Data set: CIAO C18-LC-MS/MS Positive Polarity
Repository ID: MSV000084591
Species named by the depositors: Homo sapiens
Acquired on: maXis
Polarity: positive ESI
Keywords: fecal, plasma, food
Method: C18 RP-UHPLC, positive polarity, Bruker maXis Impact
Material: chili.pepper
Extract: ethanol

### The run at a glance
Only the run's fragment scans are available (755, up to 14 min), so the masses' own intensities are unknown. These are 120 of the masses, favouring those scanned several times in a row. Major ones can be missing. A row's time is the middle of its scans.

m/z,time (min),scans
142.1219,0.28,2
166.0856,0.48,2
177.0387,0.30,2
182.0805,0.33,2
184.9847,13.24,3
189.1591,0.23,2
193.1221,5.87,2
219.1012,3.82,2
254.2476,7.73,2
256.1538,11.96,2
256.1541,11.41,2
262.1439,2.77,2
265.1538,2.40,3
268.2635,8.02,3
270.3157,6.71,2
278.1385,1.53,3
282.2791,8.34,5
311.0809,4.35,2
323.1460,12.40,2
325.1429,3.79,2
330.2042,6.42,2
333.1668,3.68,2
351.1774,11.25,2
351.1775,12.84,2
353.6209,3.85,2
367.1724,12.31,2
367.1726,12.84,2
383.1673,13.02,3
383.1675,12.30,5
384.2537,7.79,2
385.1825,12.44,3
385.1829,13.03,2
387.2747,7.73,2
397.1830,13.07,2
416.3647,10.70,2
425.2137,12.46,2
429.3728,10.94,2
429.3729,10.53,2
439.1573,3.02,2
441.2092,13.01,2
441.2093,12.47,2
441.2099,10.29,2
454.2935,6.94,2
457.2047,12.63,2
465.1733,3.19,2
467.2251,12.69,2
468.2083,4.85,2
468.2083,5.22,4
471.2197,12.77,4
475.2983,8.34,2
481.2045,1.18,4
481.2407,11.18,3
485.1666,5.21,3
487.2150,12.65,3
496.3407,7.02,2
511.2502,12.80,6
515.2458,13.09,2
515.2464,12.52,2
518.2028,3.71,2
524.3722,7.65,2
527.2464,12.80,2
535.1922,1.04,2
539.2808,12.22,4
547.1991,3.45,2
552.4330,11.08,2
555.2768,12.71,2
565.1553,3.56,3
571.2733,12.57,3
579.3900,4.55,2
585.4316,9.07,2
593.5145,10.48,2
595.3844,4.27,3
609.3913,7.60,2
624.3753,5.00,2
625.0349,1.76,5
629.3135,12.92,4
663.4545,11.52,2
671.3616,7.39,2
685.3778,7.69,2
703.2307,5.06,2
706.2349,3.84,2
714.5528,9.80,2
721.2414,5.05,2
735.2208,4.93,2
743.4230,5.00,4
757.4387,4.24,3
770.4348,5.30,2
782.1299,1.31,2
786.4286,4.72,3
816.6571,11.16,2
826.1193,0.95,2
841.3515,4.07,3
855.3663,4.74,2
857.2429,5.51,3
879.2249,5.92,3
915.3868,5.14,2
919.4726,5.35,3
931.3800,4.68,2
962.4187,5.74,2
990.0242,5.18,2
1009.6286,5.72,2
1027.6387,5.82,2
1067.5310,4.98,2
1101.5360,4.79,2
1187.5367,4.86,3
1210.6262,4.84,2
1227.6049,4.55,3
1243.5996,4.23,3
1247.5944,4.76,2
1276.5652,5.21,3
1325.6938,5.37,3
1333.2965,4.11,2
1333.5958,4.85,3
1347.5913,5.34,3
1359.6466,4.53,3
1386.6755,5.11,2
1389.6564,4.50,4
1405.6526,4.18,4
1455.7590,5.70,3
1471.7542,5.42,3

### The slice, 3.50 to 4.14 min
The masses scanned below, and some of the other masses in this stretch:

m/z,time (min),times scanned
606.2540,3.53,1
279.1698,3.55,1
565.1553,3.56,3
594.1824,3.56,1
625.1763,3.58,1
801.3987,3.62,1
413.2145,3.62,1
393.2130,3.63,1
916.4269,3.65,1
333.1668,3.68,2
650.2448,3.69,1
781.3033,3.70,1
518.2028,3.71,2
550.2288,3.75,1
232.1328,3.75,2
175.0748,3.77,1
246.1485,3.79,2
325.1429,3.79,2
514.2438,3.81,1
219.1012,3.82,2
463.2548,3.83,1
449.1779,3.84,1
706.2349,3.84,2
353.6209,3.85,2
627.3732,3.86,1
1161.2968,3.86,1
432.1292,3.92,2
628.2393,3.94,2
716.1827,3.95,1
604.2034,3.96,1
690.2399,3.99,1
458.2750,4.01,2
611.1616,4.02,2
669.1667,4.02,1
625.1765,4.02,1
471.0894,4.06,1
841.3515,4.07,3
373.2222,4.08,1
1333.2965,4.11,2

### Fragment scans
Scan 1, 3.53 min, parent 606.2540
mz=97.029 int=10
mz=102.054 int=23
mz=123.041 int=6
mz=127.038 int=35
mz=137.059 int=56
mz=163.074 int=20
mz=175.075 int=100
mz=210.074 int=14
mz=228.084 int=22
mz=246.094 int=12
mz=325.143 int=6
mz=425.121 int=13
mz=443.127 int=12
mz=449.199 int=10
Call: Best ion formula, uncertain: C28H41NNaO12+. This ion alone may not settle the call. Confidence 0.84.

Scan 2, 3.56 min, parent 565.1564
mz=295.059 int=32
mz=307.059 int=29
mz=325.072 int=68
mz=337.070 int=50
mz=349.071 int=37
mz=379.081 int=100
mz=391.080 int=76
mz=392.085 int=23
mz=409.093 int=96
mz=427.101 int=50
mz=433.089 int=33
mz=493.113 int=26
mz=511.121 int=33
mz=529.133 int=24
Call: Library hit: Isoschaftoside; C26H28O14; [M+H]+; O=c1cc(-c2ccc(O)cc2)oc2c(C3OC(CO)C(O)C(O)C3O)c(O)c(C3OCC(O)C(O)C3O)c(O)c12. Class: Phenylpropanoids and polyketides > Flavonoids.

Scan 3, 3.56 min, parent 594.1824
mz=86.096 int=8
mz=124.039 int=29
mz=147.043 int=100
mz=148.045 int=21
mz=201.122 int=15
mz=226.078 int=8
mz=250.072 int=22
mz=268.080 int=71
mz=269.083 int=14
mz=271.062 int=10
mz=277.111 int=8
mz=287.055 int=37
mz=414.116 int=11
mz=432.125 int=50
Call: Precursor loses C6H10O5 to 432.125, C6H12O6 to 414.116. Fragments: 414.116 C21H20NO8+, 287.055 C15H11O6+, 268.080 C12H14NO6+, 250.072 C12H12NO5+, 147.043 C9H7O2+, 124.039 C6H6NO2+. C27H32NO14+; most likely C27H31NO14 as [M+H]+. No structure assigned. Confidence 0.90. Class: Cinnamic acids and derivatives.

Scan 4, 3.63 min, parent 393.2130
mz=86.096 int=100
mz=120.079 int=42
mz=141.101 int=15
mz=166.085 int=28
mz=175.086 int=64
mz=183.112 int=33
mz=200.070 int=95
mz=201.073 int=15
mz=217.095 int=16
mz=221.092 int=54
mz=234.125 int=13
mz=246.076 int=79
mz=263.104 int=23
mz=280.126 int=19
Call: Best ion formula, uncertain: C19H29N4O5+. This scan alone may not settle the call. Confidence 0.66.

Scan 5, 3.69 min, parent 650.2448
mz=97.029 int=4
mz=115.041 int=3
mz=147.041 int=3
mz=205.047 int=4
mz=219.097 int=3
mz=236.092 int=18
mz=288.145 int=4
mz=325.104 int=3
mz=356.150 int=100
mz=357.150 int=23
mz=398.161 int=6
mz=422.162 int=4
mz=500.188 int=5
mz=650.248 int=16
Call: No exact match. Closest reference: Liquiritin apioside, O=C1CC(c2ccc(OC3OC(CO)C(O)C(O)C3OC3OCC(O)(CO)C3O)cc2)Oc2cc(O)ccc21 ([M+H]+ 551.1759), shifted by +99.0684 (+C5H9NO). So [M+H]+ of C31H39NO14. The link is tentative.

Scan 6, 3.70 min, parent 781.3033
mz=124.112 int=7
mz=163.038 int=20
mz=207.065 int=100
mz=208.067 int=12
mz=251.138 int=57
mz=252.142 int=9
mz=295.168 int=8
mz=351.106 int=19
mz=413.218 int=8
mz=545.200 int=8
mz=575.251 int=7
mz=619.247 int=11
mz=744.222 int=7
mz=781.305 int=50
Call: Precursor loses C6H10O5 to 619.247. Small ions: 124.112 C8H14N+.

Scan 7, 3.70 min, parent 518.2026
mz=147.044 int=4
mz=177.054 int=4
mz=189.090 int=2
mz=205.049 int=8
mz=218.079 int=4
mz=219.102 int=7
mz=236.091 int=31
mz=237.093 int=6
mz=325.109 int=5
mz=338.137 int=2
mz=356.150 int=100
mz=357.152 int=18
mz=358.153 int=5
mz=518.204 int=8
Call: C26H32NO10+; most likely C26H31NO10 as [M+H]+. No structure assigned. Confidence 0.95. Class: Flavonoids.

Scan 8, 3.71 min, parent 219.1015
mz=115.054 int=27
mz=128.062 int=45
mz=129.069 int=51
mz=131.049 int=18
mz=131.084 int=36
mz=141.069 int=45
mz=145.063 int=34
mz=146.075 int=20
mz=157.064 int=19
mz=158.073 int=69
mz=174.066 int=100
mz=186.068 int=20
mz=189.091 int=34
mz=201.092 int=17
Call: The ion is C13H15O3+. Confidence 1.00.

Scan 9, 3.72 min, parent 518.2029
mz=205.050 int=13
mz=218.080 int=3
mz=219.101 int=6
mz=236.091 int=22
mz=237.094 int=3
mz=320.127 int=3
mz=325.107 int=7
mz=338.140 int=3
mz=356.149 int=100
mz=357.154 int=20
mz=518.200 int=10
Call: Peaks explained: 356.149 C20H22NO5+, 236.091 C12H14NO4+, 205.050 C11H9O4+. C26H32NO10+; most likely C26H31NO10 as [M+H]+. No structure assigned. Confidence 0.96.

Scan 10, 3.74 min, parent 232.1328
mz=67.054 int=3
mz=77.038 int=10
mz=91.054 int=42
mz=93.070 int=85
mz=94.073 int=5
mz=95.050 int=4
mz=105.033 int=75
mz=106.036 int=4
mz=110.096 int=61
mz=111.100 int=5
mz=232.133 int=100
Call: [M+H]+ of C14H17NO2, probably [(1R,5S)-8-azabicyclo[3.2.1]octan-3-yl] benzoate, O=C(OC1CC2CCC(C1)N2)c1ccccc1. Confidence 0.70. Class: Benzene and substituted derivatives.
Ranked candidates for C14H17NO2 [M+H]+: [(1R,5S)-8-azabicyclo[3.2.1]octan-3-yl] benzoate, O=C(OC1CC2CCC(C1)N2)c1ccccc1, p=70% | not listed, p=30%

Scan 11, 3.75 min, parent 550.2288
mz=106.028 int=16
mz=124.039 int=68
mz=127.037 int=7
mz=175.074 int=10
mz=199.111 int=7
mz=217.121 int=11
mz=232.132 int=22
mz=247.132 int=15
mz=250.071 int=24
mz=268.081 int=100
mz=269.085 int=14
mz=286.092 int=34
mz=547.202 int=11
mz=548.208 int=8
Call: Fragment formulas: 286.092 C12H16NO7+, 268.081 C12H14NO6+, 250.071 C12H12NO5+, 124.039 C6H6NO2+. C27H36NO11+; most likely C27H35NO11 as [M+H]+. No structure assigned. Confidence 0.86.

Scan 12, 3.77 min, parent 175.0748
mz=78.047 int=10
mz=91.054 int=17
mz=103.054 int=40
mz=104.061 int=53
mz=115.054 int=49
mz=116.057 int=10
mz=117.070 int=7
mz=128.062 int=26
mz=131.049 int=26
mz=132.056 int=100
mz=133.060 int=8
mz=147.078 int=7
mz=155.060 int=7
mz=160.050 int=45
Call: Fragments: 131.049 C9H7O+, 115.054 C9H7+, 103.054 C8H7+. The ion is C11H11O2+. Confidence 1.00.

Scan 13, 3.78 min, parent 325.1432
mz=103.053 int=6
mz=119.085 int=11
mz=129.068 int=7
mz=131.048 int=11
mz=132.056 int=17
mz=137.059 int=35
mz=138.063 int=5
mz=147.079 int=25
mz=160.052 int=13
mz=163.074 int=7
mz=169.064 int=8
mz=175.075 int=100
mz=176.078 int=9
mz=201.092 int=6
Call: The ion is C20H21O4+. Confidence 0.99.

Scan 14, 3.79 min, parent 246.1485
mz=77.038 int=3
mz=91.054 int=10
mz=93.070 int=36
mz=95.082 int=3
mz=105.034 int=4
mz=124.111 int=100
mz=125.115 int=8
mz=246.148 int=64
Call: Fragment formulas: 124.111 C8H14N+, 105.034 C7H5O+, 93.070 C7H9+, 91.054 C7H7+. [M+H]+ of C15H19NO2; best candidate, uncertain: 3beta-Benzoyloxytropane, CN1C2CCC1CC(OC(=O)c1ccccc1)C2. Confidence 0.65.
Ranked candidates for C15H19NO2 [M+H]+: 3beta-Benzoyloxytropane, CN1C2CCC1CC(OC(=O)c1ccccc1)C2, p=65% | not listed, p=35%

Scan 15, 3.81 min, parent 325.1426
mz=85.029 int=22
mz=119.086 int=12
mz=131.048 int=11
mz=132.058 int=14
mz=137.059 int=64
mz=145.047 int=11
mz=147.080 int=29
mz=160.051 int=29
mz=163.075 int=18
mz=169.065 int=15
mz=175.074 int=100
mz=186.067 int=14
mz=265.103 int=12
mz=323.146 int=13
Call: The ion is C20H21O4+. Confidence 0.99.
Ranked candidates for C20H22O5 [M+H-H2O]+: COc1cc(C=CCOCC=Cc2ccc(O)c(OC)c2)ccc1O, p=10% | COc1cc(C2CCc3cc(C=CCO)cc(OC)c3O2)ccc1O, p=5% | not listed, p=85%

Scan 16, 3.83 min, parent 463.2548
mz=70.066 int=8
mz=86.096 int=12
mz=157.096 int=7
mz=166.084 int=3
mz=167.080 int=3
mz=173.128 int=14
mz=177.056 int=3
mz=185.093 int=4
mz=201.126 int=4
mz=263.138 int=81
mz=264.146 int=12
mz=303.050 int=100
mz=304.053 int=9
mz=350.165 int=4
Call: C23H35N4O6+; most likely C23H34N4O6 as [M+H]+. No structure assigned. This scan alone may not settle the call. Confidence 0.74.

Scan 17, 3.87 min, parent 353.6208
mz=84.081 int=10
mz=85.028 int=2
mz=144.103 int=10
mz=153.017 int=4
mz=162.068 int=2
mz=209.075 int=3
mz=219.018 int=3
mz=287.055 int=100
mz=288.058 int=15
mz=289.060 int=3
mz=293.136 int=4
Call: Small ions: 144.103 C7H14NO2+, 84.081 C5H10N+.

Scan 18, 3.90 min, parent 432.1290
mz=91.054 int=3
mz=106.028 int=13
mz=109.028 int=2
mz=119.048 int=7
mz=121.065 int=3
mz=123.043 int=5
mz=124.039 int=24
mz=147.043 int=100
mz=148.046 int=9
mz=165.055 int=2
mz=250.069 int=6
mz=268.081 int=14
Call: C21H22NO9+; most likely C21H21NO9 as [M+H]+. No structure assigned. Confidence 0.92.
Ranked candidates for C21H21NO9 [M+H]+: O=C(C=Cc1ccc(O)cc1)OC1OC(COC(=O)c2cccnc2)C(O)C(O)C1O (in silico), p=15% | O=C(C=Cc1ccc(O)cc1)OCC1OC(OC(=O)c2cccnc2)C(O)C(O)C1O (in silico), p=4% | not listed, p=81%

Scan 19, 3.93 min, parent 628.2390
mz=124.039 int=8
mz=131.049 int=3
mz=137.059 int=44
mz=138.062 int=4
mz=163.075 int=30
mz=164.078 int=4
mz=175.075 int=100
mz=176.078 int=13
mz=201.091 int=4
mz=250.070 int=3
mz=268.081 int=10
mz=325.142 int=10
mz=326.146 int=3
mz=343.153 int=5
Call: Assigned product ions: 175.075 C11H11O2+, 163.075 C10H11O2+, 137.059 C8H9O2+. C32H38NO12+; most likely C32H37NO12 as [M+H]+. No structure assigned. Confidence 0.70.

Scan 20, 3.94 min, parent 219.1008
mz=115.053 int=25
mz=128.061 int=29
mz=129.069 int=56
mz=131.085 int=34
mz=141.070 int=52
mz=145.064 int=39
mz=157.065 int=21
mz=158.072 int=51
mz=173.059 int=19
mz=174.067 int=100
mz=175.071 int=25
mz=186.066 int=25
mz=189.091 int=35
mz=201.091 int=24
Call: The ion is C13H15O3+. Confidence 1.00.

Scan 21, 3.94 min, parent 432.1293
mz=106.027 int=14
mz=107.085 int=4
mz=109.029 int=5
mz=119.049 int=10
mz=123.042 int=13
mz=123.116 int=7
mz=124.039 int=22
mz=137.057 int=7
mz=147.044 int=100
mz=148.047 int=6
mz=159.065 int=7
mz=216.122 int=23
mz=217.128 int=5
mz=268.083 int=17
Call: C21H22NO9+; most likely C21H21NO9 as [M+H]+. No structure assigned. This scan alone may not settle the call. Confidence 0.86.
Ranked candidates for C21H21NO9 [M+H]+: O=C(C=Cc1ccc(O)cc1)OC1OC(COC(=O)c2cccnc2)C(O)C(O)C1O (in silico), p=12% | O=C(C=Cc1ccc(O)cc1)OCC1OC(OC(=O)c2cccnc2)C(O)C(O)C1O (in silico), p=3% | not listed, p=85%

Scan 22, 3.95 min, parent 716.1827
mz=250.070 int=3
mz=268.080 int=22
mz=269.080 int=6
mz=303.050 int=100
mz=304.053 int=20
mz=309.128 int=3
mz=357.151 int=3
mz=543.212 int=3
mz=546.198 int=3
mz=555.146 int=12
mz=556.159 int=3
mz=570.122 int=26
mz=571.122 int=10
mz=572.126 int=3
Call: Precursor loses C6H10O4 to 570.122. Tentative formulas, best first: C33H34NO17+ 0.36.

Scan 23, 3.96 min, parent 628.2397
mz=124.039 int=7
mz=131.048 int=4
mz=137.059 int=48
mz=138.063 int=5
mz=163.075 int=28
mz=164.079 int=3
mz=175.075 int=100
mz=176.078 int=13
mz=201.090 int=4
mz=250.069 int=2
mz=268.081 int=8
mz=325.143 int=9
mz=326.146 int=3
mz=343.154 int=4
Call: The ion is C32H38NO12+. Confidence 0.92.

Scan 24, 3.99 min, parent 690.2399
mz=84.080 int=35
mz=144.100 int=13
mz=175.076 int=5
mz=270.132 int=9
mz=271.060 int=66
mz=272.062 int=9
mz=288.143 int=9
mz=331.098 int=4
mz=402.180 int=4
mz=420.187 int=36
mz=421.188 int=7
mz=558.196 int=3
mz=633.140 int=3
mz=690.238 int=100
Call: Small ions: 84.080 C5H10N+. Tentative formulas, best first: C33H40NO15+ 0.26.

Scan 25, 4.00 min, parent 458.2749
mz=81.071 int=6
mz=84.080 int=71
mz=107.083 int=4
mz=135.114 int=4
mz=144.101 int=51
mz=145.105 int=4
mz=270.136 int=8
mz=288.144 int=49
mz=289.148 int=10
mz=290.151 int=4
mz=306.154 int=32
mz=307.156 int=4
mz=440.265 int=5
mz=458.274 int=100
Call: Small ions: 84.080 C5H10N+, 81.071 C6H9+.

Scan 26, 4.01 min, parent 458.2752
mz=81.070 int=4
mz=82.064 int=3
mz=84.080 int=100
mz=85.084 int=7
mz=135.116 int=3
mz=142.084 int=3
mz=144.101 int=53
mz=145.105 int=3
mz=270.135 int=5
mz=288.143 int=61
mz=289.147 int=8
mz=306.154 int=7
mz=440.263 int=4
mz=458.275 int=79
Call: Tentative formulas, best first: C23H40NO8+ 0.89. If right, neutral C23H39NO8, [M+H]+. If C23H40NO8+: fragment formulas: 288.143 C13H22NO6+, 144.101 C7H14NO2+, 84.080 C5H10N+.

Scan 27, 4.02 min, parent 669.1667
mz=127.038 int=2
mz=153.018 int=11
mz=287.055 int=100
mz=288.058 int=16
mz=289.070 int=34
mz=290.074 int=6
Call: Peaks explained: 289.070 C15H13O6+, 287.055 C15H11O6+, 153.018 C7H5O4+. Best ion formula, uncertain: C29H33O18+. Confidence 0.87.

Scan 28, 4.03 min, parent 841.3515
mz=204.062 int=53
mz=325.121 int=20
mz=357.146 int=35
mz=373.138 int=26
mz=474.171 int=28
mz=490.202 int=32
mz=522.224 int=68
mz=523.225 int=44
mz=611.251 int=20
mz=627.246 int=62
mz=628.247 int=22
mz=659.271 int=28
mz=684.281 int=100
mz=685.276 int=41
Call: Tentatively COC(=O)C1C(=O)c2c([nH]c(Cc3[nH]c(C=O)c(C)c3CCOC3OC(CO)C(O)C(O)C3O)c2C)C1c1[nH]c(CC2NC(=O)C(C(O)CO)=C2C)c(C)c1CCC(=O)O or a related isomer (C41H52N4O15, [M+H]+). Confidence 0.63. Class: Tetrapyrroles and derivatives. This scan alone may not settle the call.

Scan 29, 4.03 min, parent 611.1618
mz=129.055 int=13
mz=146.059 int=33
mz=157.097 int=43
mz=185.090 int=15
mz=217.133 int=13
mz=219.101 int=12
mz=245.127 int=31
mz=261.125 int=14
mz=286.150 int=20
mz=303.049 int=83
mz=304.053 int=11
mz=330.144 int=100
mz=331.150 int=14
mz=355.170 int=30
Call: Fragments: 303.049 C15H11O7+, 261.125 C19H17O+, 129.055 C6H9O3+. Best ion formula, uncertain: C27H31O16+. Confidence 0.56. Class: Flavonoids.

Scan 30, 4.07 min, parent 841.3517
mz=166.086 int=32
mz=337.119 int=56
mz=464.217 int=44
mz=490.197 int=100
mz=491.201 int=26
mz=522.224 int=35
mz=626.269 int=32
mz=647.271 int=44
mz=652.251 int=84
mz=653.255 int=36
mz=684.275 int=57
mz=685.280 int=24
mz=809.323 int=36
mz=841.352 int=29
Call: Precursor loses CH4O to 809.323. Tentatively COC(=O)C1C(=O)c2c([nH]c(Cc3[nH]c(C=O)c(C)c3CCOC3OC(CO)C(O)C(O)C3O)c2C)C1c1[nH]c(CC2NC(=O)C(C(O)CO)=C2C)c(C)c1CCC(=O)O or a related isomer (C41H52N4O15, [M+H]+). Confidence 0.69.

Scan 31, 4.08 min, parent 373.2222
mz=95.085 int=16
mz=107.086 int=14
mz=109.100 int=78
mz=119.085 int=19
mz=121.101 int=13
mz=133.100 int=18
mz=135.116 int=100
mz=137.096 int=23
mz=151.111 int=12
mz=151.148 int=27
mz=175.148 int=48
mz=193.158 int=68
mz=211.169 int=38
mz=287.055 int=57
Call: Peaks explained: 193.158 C13H21O+, 135.116 C10H15+, 109.100 C8H13+. C19H33O7+; most likely C19H32O7 as [M+H]+. No structure assigned. Confidence 0.90.

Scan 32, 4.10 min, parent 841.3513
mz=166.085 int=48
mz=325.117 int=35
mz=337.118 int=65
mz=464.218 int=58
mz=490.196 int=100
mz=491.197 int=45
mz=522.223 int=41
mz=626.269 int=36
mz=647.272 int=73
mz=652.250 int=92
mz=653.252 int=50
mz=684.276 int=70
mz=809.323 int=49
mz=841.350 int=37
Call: Precursor loses CH4O to 809.323. Tentatively COC(=O)C1C(=O)c2c([nH]c(Cc3[nH]c(C=O)c(C)c3CCOC3OC(CO)C(O)C(O)C3O)c2C)C1c1[nH]c(CC2NC(=O)C(C(O)CO)=C2C)c(C)c1CCC(=O)O or a related isomer (C41H52N4O15, [M+H]+). Confidence 0.69. Class: Tetrapyrroles and derivatives.

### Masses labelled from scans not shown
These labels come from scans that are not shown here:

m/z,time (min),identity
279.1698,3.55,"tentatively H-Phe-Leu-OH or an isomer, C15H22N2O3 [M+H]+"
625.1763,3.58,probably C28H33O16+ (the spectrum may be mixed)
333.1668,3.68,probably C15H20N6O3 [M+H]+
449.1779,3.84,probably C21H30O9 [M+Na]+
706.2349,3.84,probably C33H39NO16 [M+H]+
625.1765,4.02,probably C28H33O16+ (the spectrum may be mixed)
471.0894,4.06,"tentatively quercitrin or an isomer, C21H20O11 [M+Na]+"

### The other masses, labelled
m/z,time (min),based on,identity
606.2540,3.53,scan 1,tentatively C28H41NNaO12+
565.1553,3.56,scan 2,"putatively Isoschaftoside, C26H28O14 [M+H]+"
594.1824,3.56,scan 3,probably C27H31NO14 [M+H]+
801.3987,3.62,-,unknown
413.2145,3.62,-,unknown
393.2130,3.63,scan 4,tentatively C19H29N4O5+
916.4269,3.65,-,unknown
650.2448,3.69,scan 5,probably C31H39NO14 [M+H]+
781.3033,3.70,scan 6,unknown
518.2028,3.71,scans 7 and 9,probably C26H31NO10 [M+H]+
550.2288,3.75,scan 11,probably C27H35NO11 [M+H]+
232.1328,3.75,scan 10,"likely [(1R,5S)-8-azabicyclo[3.2.1]octan-3-yl] benzoate, C14H17NO2 [M+H]+"
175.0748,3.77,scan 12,C11H11O2+
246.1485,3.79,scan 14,"tentatively 3beta-Benzoyloxytropane, C15H19NO2 [M+H]+"
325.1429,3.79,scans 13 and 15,C20H21O4+
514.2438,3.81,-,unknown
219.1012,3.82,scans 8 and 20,C13H15O3+
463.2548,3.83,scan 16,probably C23H34N4O6 [M+H]+
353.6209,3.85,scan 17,unknown
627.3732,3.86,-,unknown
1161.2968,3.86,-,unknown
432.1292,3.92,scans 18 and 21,probably C21H21NO9 [M+H]+
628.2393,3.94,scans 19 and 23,probably C32H37NO12 [M+H]+
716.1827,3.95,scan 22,unknown
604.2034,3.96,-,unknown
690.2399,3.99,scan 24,unknown
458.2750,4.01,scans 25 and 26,unknown
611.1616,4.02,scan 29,tentatively C27H31O16+
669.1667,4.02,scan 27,tentatively C29H33O18+
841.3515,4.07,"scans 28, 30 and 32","tentatively COC(=O)C1C(=O)c2c([nH]c(Cc3[nH]c(C=O)c(C)c3CCOC3OC(CO)C(O)C(O)C3O)c2C)C1c1[nH]c(CC2NC(=O)C(C(O)CO)=C2C)c(C)c1CCC(=O)O or an isomer, C41H52N4O15 [M+H]+"
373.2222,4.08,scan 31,probably C19H32O7 [M+H]+
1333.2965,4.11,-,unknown